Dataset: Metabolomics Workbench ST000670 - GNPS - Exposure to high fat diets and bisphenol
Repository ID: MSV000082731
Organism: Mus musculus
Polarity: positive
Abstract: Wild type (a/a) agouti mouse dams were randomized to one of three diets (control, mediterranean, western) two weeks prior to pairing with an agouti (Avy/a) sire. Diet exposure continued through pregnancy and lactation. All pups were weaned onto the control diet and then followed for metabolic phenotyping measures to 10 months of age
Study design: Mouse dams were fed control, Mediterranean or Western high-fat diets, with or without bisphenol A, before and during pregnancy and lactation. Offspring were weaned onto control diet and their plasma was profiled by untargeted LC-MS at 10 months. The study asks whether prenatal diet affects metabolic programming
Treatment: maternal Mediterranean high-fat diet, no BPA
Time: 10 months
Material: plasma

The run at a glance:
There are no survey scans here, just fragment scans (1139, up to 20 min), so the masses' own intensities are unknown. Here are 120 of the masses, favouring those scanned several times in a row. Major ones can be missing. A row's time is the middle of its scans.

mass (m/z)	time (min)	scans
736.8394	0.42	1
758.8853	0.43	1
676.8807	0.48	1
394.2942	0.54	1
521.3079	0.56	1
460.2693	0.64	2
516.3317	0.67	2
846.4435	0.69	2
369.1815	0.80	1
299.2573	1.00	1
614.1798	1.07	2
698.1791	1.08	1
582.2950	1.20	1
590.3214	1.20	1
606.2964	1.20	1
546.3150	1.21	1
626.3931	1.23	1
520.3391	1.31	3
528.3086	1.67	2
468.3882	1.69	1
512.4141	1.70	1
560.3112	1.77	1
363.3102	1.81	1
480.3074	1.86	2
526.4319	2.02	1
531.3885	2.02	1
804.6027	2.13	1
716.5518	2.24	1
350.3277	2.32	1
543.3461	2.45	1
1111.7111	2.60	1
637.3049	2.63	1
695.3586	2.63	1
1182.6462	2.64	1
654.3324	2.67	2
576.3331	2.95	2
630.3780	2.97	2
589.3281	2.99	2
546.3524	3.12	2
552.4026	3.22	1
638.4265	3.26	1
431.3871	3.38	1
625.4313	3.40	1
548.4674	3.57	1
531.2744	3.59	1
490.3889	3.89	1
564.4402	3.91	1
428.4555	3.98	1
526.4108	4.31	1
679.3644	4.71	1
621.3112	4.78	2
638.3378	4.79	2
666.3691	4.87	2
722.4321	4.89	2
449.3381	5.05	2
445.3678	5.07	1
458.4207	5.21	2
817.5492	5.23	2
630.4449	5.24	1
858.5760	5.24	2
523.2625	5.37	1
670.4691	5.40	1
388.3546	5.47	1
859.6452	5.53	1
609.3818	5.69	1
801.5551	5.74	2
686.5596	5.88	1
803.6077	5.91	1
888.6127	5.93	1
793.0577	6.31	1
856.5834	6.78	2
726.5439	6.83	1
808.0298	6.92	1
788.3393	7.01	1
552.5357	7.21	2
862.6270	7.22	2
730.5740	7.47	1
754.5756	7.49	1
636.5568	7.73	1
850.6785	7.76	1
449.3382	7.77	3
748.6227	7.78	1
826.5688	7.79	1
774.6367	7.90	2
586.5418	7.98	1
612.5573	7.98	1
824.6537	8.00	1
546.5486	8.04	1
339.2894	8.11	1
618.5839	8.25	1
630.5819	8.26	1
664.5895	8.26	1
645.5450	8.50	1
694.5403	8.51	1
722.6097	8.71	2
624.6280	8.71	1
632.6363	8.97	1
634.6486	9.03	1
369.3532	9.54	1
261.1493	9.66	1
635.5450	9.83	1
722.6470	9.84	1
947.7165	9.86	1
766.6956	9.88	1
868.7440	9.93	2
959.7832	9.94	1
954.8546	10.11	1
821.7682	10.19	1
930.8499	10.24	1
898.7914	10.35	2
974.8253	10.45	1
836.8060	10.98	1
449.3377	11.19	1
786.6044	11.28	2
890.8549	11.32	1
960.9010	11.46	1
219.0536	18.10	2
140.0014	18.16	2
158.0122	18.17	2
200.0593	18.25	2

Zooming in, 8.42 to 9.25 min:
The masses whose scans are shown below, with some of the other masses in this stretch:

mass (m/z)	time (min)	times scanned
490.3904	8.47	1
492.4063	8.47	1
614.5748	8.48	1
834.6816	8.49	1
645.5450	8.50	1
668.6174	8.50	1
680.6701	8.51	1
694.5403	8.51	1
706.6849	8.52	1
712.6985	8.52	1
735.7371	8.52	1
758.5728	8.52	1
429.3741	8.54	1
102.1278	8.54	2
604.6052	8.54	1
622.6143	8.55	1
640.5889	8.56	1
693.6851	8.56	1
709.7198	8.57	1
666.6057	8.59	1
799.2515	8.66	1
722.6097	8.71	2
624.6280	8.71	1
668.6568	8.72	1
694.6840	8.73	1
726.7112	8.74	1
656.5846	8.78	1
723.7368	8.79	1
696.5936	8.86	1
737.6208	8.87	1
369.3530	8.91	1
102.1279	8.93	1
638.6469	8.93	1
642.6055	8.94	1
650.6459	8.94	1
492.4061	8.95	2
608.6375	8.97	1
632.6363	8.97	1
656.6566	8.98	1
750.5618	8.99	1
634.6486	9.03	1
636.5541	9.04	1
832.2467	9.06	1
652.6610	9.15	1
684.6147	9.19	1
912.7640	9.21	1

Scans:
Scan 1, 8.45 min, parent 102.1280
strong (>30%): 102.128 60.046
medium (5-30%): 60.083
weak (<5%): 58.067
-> Best ion formula, uncertain: C6H16N+.

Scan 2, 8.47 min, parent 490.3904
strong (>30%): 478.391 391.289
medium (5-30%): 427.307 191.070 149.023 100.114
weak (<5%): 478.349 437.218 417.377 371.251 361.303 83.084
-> Ranked ion formulas (unconfirmed): C30H52NO4+, score 0.68. Top candidate: [M+H]+ of C30H51NO4. If C30H52NO4+: peaks explained: 417.377 C28H49O2+, 191.070 C11H11O3+, 149.023 C8H5O3+, 100.114 C6H14N+.

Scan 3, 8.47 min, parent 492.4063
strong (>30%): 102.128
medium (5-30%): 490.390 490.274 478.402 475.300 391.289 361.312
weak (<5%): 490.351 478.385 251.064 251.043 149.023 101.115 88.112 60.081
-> Ranked ion formulas (unconfirmed): C30H54NO4+, score 0.56. Top candidate: [M+H]+ of C30H53NO4. If C30H54NO4+: fragment formulas: 391.289 C24H39O4+, 361.312 C24H41O2+, 102.128 C6H16N+.

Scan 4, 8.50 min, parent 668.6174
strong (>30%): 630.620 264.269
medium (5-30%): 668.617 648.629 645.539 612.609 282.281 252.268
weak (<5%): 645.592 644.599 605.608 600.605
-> Best ion formula, uncertain: C41H82NO5+.

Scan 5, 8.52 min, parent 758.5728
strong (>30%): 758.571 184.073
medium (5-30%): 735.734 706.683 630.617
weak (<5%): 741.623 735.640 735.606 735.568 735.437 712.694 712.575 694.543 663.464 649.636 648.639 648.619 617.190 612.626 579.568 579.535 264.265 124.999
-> Fragments are those of a phosphatidylcholine. Mass fits PC 34:2, C42H80NO8P, as [M+H]+.
Peaks: 184.073 = C5H15NO4P+; 579.535 = C37H71O4+; 694.543 = C37H77NO8P+ loss of C5H4; 758.571 = precursor

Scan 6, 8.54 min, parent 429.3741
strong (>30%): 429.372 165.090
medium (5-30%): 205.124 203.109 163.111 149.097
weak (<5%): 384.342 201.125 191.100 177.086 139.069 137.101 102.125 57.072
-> The ion is C29H49O2+. Likely class: Prenol lipids.
Chance of each structure for C29H48O2 [M+H]+: Cc1c(C)c2c(c(C)c1O)CCC(C)(C=CCC(C)CCCC(C)CCCC(C)C)O2 0.26; other 0.74
Peaks: 149.097 = C10H13O+; 163.111 = C11H15O+; 165.090 = C10H13O2+; 203.109 = C13H15O2+; 205.124 = C13H17O2+; 429.372 = precursor

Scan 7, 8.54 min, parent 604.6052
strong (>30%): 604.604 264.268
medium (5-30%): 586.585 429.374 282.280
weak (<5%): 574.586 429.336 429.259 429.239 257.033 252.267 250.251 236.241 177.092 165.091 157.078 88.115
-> The ion is best explained as C40H78NO2+.
Peaks: 165.091 = C10H13O2+; 250.251 = C17H32N+; 252.267 = C17H34N+; 264.268 = C18H34N+; 282.280 = C18H36NO+; 604.604 = precursor

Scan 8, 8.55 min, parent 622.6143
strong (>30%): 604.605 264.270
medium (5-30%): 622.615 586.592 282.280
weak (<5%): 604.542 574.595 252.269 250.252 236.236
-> Lipid: Cer 18:1;O2/22:0 (C40H79NO3, [M+H]+).
Peaks: 264.270 = C18H34N+; 282.280 = C18H36NO+; 586.592 = C40H76NO+ loss of 2 H2O; 604.605 = C40H78NO2+ loss of H2O; 622.615 = precursor

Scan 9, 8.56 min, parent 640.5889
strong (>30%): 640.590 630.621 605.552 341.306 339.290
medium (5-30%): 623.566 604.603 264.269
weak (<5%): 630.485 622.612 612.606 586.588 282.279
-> The ion is C39H78NO5+. Likely class: Glycerolipids.
Peaks: 264.269 = C18H34N+; 339.290 = C21H39O3+; 341.306 = C21H41O3+; 605.552 = C39H73O4+ loss of H2O + NH3; 623.566 = C39H75O5+ loss of NH3; 640.590 = precursor

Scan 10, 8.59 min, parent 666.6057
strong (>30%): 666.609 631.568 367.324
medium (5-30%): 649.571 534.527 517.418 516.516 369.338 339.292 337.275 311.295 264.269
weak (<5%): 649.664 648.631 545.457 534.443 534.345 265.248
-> The ion is C41H80NO5+. Likely class: Glycerolipids.
Peaks: 264.269 = C18H34N+; 311.295 = C20H39O2+; 337.275 = C21H37O3+; 339.292 = C21H39O3+; 367.324 = C23H43O3+; 369.338 = C23H45O3+; 516.516 = C35H66NO+; 534.527 = C35H68NO2+; 631.568 = C41H75O4+ loss of H2O + NH3; 649.571 = C41H77O5+ loss of NH3; 666.609 = precursor

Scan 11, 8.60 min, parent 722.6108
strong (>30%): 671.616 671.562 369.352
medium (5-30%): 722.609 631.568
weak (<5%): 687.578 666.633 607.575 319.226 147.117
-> Best ion formula, uncertain: C47H80NO4+. Likely class: Steroids and steroid derivatives.
Peaks: 369.352 = C27H45+; 631.568 = C41H75O4+ loss of C6H5N; 687.578 = C47H75O3+ loss of H2O + NH3; 722.609 = precursor

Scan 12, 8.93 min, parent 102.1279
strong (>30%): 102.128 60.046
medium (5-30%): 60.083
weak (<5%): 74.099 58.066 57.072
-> Best ion formula, uncertain: C6H16N+.

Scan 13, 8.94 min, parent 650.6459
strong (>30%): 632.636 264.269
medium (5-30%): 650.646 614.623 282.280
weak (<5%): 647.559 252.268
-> Level 3: Cer 18:1;O2/24:0 | C42H83NO3 | [M+H]+.
Peaks: 264.269 = C18H34N+; 282.280 = C18H36NO+; 614.623 = C42H80NO+ loss of 2 H2O; 632.636 = C42H82NO2+ loss of H2O; 650.646 = precursor

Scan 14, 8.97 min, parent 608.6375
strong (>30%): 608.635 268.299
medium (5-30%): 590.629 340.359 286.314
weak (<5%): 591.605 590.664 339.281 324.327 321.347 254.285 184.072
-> The ion is C40H82NO2+. Likely class: Fatty Acyls.
Peaks: 268.299 = C18H38N+; 286.314 = C18H40NO+; 324.327 = C21H42NO+; 340.359 = C22H46NO+; 590.629 = C40H80NO+ loss of H2O; 591.605 = C40H79O2+ loss of NH3; 608.635 = precursor

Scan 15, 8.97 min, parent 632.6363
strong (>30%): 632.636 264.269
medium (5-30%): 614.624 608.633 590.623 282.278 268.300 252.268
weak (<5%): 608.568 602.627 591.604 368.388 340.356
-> Elutes with scan 13, and the two masses fit one molecule, C42H83NO3, as [M+H]+ there and [M+H-H2O]+ here. So this ion is probably C42H82NO2+.
Peaks: 252.268 = C17H34N+; 264.269 = C18H34N+; 268.300 = C18H38N+; 282.278 = C18H36NO+; 340.356 = C22H46NO+; 590.623 = C40H80NO+ loss of C2H2O; 602.627 = C41H80NO+ loss of CH2O; 614.624 = C42H80NO+ loss of H2O; 632.636 = precursor

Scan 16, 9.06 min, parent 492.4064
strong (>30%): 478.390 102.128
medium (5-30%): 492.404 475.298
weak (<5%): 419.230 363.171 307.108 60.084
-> Best ion formula, uncertain: C30H54NO4+.
Peaks: 102.128 = C6H16N+; 478.390 = C29H52NO4+ loss of CH2; 492.404 = precursor

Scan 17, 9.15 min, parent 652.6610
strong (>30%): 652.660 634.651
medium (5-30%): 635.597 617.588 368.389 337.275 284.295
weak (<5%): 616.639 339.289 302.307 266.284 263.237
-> The ion is C42H86NO3+. Likely class: Sphingolipids.
Peaks: 266.284 = C18H36N+; 284.295 = C18H38NO+; 368.389 = C24H50NO+; 616.639 = C42H82NO+ loss of 2 H2O; 634.651 = C42H84NO2+ loss of H2O; 652.660 = precursor

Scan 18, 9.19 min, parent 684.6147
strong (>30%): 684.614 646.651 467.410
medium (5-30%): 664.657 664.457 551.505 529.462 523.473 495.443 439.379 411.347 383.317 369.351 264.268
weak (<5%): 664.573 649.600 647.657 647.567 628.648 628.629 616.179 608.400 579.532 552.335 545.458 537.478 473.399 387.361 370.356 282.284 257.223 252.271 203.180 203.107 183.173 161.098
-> The ion is C41H82NO6+. Likely class: Glycerolipids.
Peaks: 161.098 = C11H13O+; 203.107 = C13H15O2+; 264.268 = C18H34N+; 369.351 = C27H45+; 383.317 = C23H43O4+; 411.347 = C25H47O4+; 439.379 = C27H51O4+; 467.410 = C29H55O4+; 495.443 = C31H59O4+; 523.473 = C33H63O4+; 551.505 = C35H67O4+; 579.532 = C37H71O4+; 684.614 = precursor

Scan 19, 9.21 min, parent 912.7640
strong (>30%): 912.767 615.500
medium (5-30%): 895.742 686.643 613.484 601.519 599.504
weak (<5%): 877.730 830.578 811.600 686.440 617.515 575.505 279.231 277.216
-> The ion is C57H102NO7+. Likely class: Glycerolipids.
Peaks: 599.504 = C39H67O4+; 601.519 = C39H69O4+; 613.484 = C39H65O5+; 615.500 = C39H67O5+; 686.643 = C45H84NO3+; 877.730 = C57H97O6+ loss of H2O + NH3; 895.742 = C57H99O7+ loss of NH3; 912.767 = precursor

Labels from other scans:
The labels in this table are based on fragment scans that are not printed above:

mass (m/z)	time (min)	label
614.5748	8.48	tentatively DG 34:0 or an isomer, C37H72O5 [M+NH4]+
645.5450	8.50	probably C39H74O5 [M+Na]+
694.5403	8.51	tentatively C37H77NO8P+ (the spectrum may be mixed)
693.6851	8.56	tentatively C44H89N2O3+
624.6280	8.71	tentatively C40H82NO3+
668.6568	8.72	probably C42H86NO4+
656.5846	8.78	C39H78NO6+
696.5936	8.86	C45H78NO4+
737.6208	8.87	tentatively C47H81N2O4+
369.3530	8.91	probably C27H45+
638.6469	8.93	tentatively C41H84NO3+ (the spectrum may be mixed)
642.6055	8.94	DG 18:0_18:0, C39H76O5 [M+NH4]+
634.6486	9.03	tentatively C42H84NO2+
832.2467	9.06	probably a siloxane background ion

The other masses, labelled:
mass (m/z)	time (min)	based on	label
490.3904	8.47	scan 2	unassigned
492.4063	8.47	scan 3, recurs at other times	unassigned (perhaps background, or a peak's tail)
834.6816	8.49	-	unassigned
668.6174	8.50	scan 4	tentatively C41H82NO5+
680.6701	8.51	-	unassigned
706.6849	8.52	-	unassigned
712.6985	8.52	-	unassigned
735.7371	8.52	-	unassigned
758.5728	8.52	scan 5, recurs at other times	PC 34:2, C42H80NO8P [M+H]+ (perhaps background, or a peak's tail)
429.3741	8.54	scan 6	C29H49O2+
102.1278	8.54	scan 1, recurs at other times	tentatively C6H16N+ (perhaps background, or a peak's tail)
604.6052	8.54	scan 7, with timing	probably [M+H-H2O]+ of the molecule that gives 622.6143 (Cer 18:1;O2/22:0)
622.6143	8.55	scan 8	Cer 18:1;O2/22:0, C40H79NO3 [M+H]+
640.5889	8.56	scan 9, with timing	probably [M+NH4]+ of the molecule that gives 645.5450 (C39H74O5)
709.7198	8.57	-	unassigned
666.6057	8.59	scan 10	C41H80NO5+
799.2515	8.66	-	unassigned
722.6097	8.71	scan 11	tentatively C47H80NO4+
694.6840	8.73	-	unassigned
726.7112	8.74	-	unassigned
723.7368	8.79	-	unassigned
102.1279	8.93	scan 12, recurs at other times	tentatively C6H16N+ (perhaps background, or a peak's tail)
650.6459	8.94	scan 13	Cer 18:1;O2/24:0, C42H83NO3 [M+H]+
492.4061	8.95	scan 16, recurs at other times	tentatively C30H54NO4+ (perhaps background, or a peak's tail)
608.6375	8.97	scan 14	C40H82NO2+
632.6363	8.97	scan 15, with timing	probably [M+H-H2O]+ of the molecule that gives 650.6459 (Cer 18:1;O2/24:0)
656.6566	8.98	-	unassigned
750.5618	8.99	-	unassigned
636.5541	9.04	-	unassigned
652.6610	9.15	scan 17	C42H86NO3+
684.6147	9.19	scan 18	C41H82NO6+
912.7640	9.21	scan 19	C57H102NO7+

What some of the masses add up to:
- At 8.50 min, 2 masses probably come from one molecule, C39H74O5: 645.5450 [M+Na]+ and 640.5889 [M+NH4]+.
- At 8.55 min, 2 masses probably come from one molecule, Cer 18:1;O2/22:0 (C40H79NO3): 622.6143 [M+H]+ and 604.6052 [M+H-H2O]+.
- At 8.94 min, 2 masses probably come from one molecule, Cer 18:1;O2/24:0 (C42H83NO3): 650.6459 [M+H]+ and 632.6363 [M+H-H2O]+.